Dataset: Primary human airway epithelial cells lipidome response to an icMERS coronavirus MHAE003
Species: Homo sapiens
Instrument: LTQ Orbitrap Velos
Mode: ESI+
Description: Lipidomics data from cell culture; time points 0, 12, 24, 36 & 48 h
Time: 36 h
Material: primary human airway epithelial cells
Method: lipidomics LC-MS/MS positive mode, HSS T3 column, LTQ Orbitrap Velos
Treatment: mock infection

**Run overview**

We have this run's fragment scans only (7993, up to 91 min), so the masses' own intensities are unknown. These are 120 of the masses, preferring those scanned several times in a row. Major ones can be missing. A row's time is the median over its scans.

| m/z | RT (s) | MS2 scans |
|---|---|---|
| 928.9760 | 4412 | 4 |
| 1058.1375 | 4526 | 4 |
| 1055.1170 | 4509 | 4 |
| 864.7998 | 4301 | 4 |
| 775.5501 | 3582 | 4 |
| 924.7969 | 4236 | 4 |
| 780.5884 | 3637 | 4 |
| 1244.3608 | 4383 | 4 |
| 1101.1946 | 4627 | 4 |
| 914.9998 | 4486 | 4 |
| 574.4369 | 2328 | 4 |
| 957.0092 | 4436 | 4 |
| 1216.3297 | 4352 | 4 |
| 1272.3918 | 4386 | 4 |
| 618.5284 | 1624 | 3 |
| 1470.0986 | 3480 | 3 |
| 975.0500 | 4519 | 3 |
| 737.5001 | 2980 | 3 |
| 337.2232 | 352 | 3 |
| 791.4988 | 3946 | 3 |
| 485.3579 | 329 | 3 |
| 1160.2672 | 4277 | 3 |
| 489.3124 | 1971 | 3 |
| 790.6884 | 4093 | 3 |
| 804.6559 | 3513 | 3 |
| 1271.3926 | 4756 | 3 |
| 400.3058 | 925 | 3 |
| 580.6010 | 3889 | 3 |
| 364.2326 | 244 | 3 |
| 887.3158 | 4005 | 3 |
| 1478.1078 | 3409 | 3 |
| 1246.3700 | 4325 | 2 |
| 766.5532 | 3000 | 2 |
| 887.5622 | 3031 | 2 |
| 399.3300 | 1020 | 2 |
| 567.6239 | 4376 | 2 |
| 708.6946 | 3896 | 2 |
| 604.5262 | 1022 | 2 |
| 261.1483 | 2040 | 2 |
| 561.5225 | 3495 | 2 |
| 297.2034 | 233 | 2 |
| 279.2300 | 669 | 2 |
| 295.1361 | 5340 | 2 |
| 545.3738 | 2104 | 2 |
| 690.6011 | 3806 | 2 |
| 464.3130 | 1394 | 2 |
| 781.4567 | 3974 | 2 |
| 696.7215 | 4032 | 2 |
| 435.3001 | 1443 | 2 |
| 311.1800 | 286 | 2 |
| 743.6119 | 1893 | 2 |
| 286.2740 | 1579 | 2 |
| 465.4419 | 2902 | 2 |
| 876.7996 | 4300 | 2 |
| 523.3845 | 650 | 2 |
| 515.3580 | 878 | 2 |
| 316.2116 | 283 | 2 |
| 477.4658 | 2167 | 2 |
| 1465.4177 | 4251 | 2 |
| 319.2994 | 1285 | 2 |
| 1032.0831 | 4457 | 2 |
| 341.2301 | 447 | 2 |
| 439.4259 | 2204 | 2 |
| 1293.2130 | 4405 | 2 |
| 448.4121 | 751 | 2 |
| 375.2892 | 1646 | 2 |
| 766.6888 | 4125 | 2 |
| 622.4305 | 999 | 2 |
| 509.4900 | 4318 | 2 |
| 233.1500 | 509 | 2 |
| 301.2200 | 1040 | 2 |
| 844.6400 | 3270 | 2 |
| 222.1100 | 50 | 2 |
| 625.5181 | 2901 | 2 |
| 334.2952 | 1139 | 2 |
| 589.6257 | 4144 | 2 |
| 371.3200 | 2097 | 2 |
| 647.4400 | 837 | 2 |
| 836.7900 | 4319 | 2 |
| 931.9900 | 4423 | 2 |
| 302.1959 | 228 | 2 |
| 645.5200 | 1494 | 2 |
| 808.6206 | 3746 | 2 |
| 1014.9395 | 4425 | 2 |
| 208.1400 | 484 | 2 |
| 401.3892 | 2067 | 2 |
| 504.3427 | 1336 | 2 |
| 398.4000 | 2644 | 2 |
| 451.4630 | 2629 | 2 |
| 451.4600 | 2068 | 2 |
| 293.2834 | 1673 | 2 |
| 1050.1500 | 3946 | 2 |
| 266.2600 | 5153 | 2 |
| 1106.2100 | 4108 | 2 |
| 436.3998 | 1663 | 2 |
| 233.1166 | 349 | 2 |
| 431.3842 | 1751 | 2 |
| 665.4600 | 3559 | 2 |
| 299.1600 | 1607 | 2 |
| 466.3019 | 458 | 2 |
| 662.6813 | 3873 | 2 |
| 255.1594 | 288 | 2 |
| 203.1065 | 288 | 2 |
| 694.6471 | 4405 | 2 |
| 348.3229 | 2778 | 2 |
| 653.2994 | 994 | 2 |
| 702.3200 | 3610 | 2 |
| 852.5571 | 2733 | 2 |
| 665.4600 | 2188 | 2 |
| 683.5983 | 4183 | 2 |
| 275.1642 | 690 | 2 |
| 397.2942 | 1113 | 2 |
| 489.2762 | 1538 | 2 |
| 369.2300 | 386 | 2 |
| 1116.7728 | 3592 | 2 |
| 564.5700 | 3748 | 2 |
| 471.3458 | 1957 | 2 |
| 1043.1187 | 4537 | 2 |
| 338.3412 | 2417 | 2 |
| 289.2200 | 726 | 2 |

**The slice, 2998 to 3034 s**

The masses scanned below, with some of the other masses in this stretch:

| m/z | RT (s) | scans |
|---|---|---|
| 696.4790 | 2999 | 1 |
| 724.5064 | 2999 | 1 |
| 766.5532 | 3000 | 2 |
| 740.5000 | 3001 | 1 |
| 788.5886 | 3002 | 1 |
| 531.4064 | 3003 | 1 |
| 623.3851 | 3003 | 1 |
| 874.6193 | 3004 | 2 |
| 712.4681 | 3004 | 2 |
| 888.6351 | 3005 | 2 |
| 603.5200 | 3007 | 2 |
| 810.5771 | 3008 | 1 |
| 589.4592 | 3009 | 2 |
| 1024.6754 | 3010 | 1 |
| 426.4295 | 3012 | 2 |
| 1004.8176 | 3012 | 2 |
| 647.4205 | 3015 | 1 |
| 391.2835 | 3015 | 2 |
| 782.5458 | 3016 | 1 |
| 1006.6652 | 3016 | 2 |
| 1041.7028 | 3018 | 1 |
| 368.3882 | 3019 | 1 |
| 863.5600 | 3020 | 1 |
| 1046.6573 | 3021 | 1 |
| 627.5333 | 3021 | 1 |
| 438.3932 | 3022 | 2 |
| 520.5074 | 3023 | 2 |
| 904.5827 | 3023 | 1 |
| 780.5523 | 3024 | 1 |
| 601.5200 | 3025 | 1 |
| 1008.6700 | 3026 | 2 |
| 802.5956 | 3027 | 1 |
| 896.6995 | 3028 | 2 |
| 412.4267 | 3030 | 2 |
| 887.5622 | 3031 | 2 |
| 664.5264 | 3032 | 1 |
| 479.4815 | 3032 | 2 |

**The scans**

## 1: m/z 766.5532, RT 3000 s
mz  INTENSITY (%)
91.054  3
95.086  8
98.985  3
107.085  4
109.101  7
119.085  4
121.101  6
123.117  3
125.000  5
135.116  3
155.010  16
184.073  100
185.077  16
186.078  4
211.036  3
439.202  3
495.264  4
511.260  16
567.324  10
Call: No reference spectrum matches. Formula: undetermined. Small ions: 121.101 C9H13+, 109.101 C8H13+, 95.086 C7H11+.

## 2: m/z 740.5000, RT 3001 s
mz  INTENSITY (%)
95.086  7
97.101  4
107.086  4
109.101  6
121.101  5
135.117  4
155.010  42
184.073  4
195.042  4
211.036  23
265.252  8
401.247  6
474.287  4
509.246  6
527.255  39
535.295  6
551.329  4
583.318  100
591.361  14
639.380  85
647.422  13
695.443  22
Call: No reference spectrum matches. Formula: undetermined. Precursor loses C2H7N to 695.443. Small ions: 121.101 C9H13+, 109.101 C8H13+, 95.086 C7H11+.

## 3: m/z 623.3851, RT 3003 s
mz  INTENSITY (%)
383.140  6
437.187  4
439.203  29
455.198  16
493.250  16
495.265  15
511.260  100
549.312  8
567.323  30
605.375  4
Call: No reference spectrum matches. Ranked ion formulas (unconfirmed): C45H51O2+ 0.51. Top candidate: [M+H]+ of C45H50O2. Under C45H51O2+: peaks explained: 605.375 C45H49O+, 567.323 C41H43O2+, 549.312 C41H41O+, 511.260 C37H35O2+, 495.265 C37H35O+, 493.250 C37H33O+, 455.198 C33H27O2+, 439.203 C33H27O+, 383.140 C29H19O+. Precursor loses C4H8 to 567.323.

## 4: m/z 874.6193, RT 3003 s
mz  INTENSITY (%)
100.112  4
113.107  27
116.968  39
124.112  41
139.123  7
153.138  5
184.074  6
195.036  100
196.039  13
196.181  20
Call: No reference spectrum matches. Formula: undetermined. Small ions: 139.123 C8H15N2+, 124.112 C8H14N+, 113.107 C6H13N2+.

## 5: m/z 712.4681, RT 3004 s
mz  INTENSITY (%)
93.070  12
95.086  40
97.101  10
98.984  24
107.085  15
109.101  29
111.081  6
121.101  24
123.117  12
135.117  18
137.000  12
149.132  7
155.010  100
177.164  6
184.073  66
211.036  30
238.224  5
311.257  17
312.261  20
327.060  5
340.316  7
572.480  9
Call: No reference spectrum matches. Formula: undetermined. Small ions: 135.117 C10H15+, 123.117 C9H15+, 121.101 C9H13+, 109.101 C8H13+, 107.085 C8H11+, 97.101 C7H13+, 95.086 C7H11+, 93.070 C7H9+.

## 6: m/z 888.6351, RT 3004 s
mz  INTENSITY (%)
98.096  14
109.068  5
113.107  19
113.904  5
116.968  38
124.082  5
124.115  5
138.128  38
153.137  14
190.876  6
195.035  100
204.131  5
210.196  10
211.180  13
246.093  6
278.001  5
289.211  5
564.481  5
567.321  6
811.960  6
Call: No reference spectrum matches. Formula: undetermined. Small ions: 138.128 C9H16N+, 113.107 C6H13N2+, 98.096 C6H12N+.

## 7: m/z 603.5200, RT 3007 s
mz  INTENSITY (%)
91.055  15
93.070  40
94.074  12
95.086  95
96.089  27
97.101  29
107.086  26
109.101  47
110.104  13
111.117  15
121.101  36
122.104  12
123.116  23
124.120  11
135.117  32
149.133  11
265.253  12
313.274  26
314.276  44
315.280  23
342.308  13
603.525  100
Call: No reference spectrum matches. Formula: undetermined. Small ions: 149.133 C11H17+, 135.117 C10H15+, 121.101 C9H13+, 111.117 C8H15+, 109.101 C8H13+, 107.086 C8H11+, 97.101 C7H13+, 95.086 C7H11+, 93.070 C7H9+, 91.055 C7H7+. Often a marker: 91.055 (benzyl or tropylium); isomers are possible.

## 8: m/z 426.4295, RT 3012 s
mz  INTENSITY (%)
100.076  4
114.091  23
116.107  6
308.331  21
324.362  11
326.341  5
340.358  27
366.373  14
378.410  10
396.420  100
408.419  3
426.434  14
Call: Ion C27H56NO2+, likely [M+H]+ of C27H55NO2; structure open.
Annotated peaks:
  426.434 C27H56NO2+ (precursor)
  396.420 C26H54NO+ (CH2O lost)
  378.410 C26H52N+ (CH4O2 lost)
  366.373 C24H48NO+ (C3H8O lost)
  340.358 C22H46NO+ (C5H10O lost)
  326.341 C21H44NO+
  324.362 C22H46N+
  308.331 C21H42N+
  116.107 C6H14NO+
  114.091 C6H12NO+
  100.076 C5H10NO+

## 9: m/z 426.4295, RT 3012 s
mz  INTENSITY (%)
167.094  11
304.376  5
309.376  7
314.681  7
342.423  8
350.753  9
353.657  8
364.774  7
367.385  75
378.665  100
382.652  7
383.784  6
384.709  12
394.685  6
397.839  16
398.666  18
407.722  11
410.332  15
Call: Ion formula C27H56NO2+; adduct and structure open. This scan alone may not settle the call. Much of the strong signal is not assigned to this ion.

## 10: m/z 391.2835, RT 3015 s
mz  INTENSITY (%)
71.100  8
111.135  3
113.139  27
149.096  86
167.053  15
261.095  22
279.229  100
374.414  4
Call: Best ion formula, uncertain: C24H39O4+.

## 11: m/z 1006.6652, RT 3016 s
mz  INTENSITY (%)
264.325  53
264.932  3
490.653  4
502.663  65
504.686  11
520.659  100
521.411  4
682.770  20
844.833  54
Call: Ion formula C52H96NO17+; adduct and structure open. This scan alone may not settle the call. Much of the strong signal is not assigned to this ion.

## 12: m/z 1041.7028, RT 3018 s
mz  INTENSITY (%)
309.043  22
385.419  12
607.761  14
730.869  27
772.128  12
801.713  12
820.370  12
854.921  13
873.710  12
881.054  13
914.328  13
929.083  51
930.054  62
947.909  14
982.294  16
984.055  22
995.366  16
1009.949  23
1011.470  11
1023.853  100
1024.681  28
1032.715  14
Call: Best ion formula, uncertain: C52H101N2O18+. This ion alone may not settle the call. Much of the strong signal is not assigned to this ion.

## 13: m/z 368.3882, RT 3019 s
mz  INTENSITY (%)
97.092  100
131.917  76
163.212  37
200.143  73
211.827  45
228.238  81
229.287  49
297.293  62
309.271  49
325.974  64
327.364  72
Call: Best ion formula, uncertain: C24H50NO+. This scan alone may not settle the call. Much of the strong signal is not assigned to this ion.

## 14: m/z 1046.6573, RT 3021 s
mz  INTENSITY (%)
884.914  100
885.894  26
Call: Best ion formula, uncertain: C52H97NNaO18+. This scan alone may not settle the call.

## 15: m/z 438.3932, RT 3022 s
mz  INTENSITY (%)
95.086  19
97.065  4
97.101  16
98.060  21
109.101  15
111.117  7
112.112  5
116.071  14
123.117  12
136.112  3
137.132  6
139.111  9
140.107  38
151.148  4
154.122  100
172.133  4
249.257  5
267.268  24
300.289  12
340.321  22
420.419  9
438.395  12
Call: Ion C27H52NO3+, likely [M+H]+ of C27H51NO3; structure open.
Annotated peaks:
  438.395 C27H52NO3+ (precursor)
  340.321 C21H42NO2+ (C6H10O lost)
  300.289 C18H38NO2+
  267.268 C18H35O+
  249.257 C18H33+
  154.122 C9H16NO+
  140.107 C8H14NO+
  139.111 C9H15O+
  137.132 C10H17+
  123.117 C9H15+
  116.071 C5H10NO2+
  112.112 C7H14N+
  111.117 C8H15+
  109.101 C8H13+
  98.060 C5H8NO+
  97.101 C7H13+
  95.086 C7H11+
Candidates for C27H51NO3 [M+H]+, with the chance of each:
  CCCCCCCCCCCCCCCCCC(=O)ON1C(C)(C)CC(=O)CC1(C)C (in silico), p=17%
  none of these, p=83%

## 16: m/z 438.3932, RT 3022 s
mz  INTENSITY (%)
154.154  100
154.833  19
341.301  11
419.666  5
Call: Ion formula C27H52NO3+; adduct and structure open. This scan alone may not settle the call. Much of the strong signal is not assigned to this ion.

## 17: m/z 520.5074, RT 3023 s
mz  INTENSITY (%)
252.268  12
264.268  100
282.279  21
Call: ceramide; Cer 18:1;O2/16:0; C34H67NO3; [M+H-H2O]+.
Annotated peaks:
  282.279 C18H36NO+
  264.268 C18H34N+
  252.268 C17H34N+

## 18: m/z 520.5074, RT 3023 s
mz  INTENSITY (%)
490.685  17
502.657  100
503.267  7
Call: Best ion formula, uncertain: C34H66NO2+. Much of the strong signal is not assigned to this ion.

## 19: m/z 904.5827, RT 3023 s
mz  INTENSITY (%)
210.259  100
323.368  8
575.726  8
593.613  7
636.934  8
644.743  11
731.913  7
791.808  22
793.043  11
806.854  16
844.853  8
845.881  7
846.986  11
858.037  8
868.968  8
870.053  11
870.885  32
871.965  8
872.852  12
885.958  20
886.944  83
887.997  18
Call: Best ion formula, uncertain: C47H87NO13P+. This ion alone may not settle the call. Much of the strong signal is not assigned to this ion.

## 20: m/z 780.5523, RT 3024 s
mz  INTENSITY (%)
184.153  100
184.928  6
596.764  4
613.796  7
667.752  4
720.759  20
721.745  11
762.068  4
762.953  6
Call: Best ion formula, uncertain: C44H79NO8P+. Much of the strong signal is not assigned to this ion.

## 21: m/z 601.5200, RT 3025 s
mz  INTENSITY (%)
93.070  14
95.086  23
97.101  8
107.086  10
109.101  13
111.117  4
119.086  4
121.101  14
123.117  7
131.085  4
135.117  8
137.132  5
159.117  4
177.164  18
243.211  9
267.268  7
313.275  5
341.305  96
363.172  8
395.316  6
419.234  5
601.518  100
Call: Best ion formula, uncertain: C39H69O4+.
Annotated peaks:
  601.518 C39H69O4+ (precursor)
  395.316 C24H43O4+
  341.305 C21H41O3+
  313.275 C19H37O3+
  267.268 C18H35O+
  243.211 C18H27+
  177.164 C13H21+
  159.117 C12H15+
  137.132 C10H17+
  135.117 C10H15+
  131.085 C10H11+
  123.117 C9H15+
  121.101 C9H13+
  119.086 C9H11+
  111.117 C8H15+
  109.101 C8H13+
  107.086 C8H11+
  97.101 C7H13+
  95.086 C7H11+
  93.070 C7H9+

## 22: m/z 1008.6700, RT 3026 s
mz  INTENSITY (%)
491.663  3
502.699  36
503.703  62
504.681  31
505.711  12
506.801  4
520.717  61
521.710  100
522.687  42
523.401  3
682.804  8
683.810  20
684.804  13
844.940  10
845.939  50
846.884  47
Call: Best ion formula, uncertain: C52H96NO17+. What was isolated is the M+2 isotope of that ion.

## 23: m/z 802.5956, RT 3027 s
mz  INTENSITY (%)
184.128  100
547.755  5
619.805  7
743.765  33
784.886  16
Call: Best ion formula, uncertain: C44H85NO9P+. This scan alone may not settle the call. Much of the strong signal is not assigned to this ion.

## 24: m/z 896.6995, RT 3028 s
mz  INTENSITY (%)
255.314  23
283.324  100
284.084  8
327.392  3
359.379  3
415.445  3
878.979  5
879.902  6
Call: Best ion formula, uncertain: C48H98NO13+. This scan alone may not settle the call.

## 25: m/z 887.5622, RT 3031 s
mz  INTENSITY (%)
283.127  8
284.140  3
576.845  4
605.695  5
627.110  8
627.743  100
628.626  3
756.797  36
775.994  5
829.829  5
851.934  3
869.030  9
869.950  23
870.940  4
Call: Best ion formula, uncertain: C45H85NaO13P+. This scan alone may not settle the call. Much of the strong signal is not assigned to this ion.

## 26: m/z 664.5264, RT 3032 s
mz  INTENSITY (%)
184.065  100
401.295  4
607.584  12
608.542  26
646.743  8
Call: Likely the lipid PC O-28:0 (C36H74NO7P, [M+H]+). This scan alone may not settle the call.
Annotated peaks:
  608.542 C34H75NO5P+ (C2O2 lost)

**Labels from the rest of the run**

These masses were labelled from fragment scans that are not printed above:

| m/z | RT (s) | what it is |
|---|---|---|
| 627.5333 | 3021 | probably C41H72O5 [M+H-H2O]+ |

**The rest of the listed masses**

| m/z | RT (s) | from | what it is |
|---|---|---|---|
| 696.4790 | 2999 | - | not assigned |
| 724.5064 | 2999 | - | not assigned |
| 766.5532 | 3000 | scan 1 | not assigned |
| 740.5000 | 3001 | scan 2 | not assigned |
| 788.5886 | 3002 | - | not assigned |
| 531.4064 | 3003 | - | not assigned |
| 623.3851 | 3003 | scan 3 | not assigned |
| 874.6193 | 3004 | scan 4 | not assigned |
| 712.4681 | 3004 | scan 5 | not assigned |
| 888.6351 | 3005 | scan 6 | not assigned |
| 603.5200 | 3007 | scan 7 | not assigned |
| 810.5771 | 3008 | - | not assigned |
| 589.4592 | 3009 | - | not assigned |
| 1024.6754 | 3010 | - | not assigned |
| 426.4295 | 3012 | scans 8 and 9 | probably C27H55NO2 [M+H]+ |
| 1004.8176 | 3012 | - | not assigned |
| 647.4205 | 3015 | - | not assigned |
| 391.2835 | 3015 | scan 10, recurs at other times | tentatively C24H39O4+ (perhaps background, or a peak's tail) |
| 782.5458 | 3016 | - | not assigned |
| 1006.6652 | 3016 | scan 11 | probably C52H96NO17+ (the spectrum may be mixed) |
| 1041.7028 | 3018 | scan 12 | tentatively C52H101N2O18+ (the spectrum may be mixed) |
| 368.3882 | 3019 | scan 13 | tentatively C24H50NO+ (the spectrum may be mixed) |
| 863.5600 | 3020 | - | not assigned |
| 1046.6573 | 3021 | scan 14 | tentatively C52H97NNaO18+ |
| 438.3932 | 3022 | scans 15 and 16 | probably C27H51NO3 [M+H]+ |
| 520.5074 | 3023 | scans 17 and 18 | Cer 18:1;O2/16:0, C34H67NO3 [M+H-H2O]+ |
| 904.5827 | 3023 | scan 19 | tentatively C47H87NO13P+ (the spectrum may be mixed) |
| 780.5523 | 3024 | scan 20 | tentatively C44H79NO8P+ (the spectrum may be mixed) |
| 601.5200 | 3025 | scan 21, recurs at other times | tentatively C39H69O4+ (perhaps background, or a peak's tail) |
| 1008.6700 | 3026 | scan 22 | perhaps an isotope peak of C52H96NO17+ |
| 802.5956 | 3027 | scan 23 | tentatively C44H85NO9P+ (the spectrum may be mixed) |
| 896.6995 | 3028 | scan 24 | tentatively C48H98NO13+ |
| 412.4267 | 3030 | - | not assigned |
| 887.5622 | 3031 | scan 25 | tentatively C45H85NaO13P+ (the spectrum may be mixed) |
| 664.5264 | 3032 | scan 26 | likely PC O-28:0, C36H74NO7P [M+H]+ |
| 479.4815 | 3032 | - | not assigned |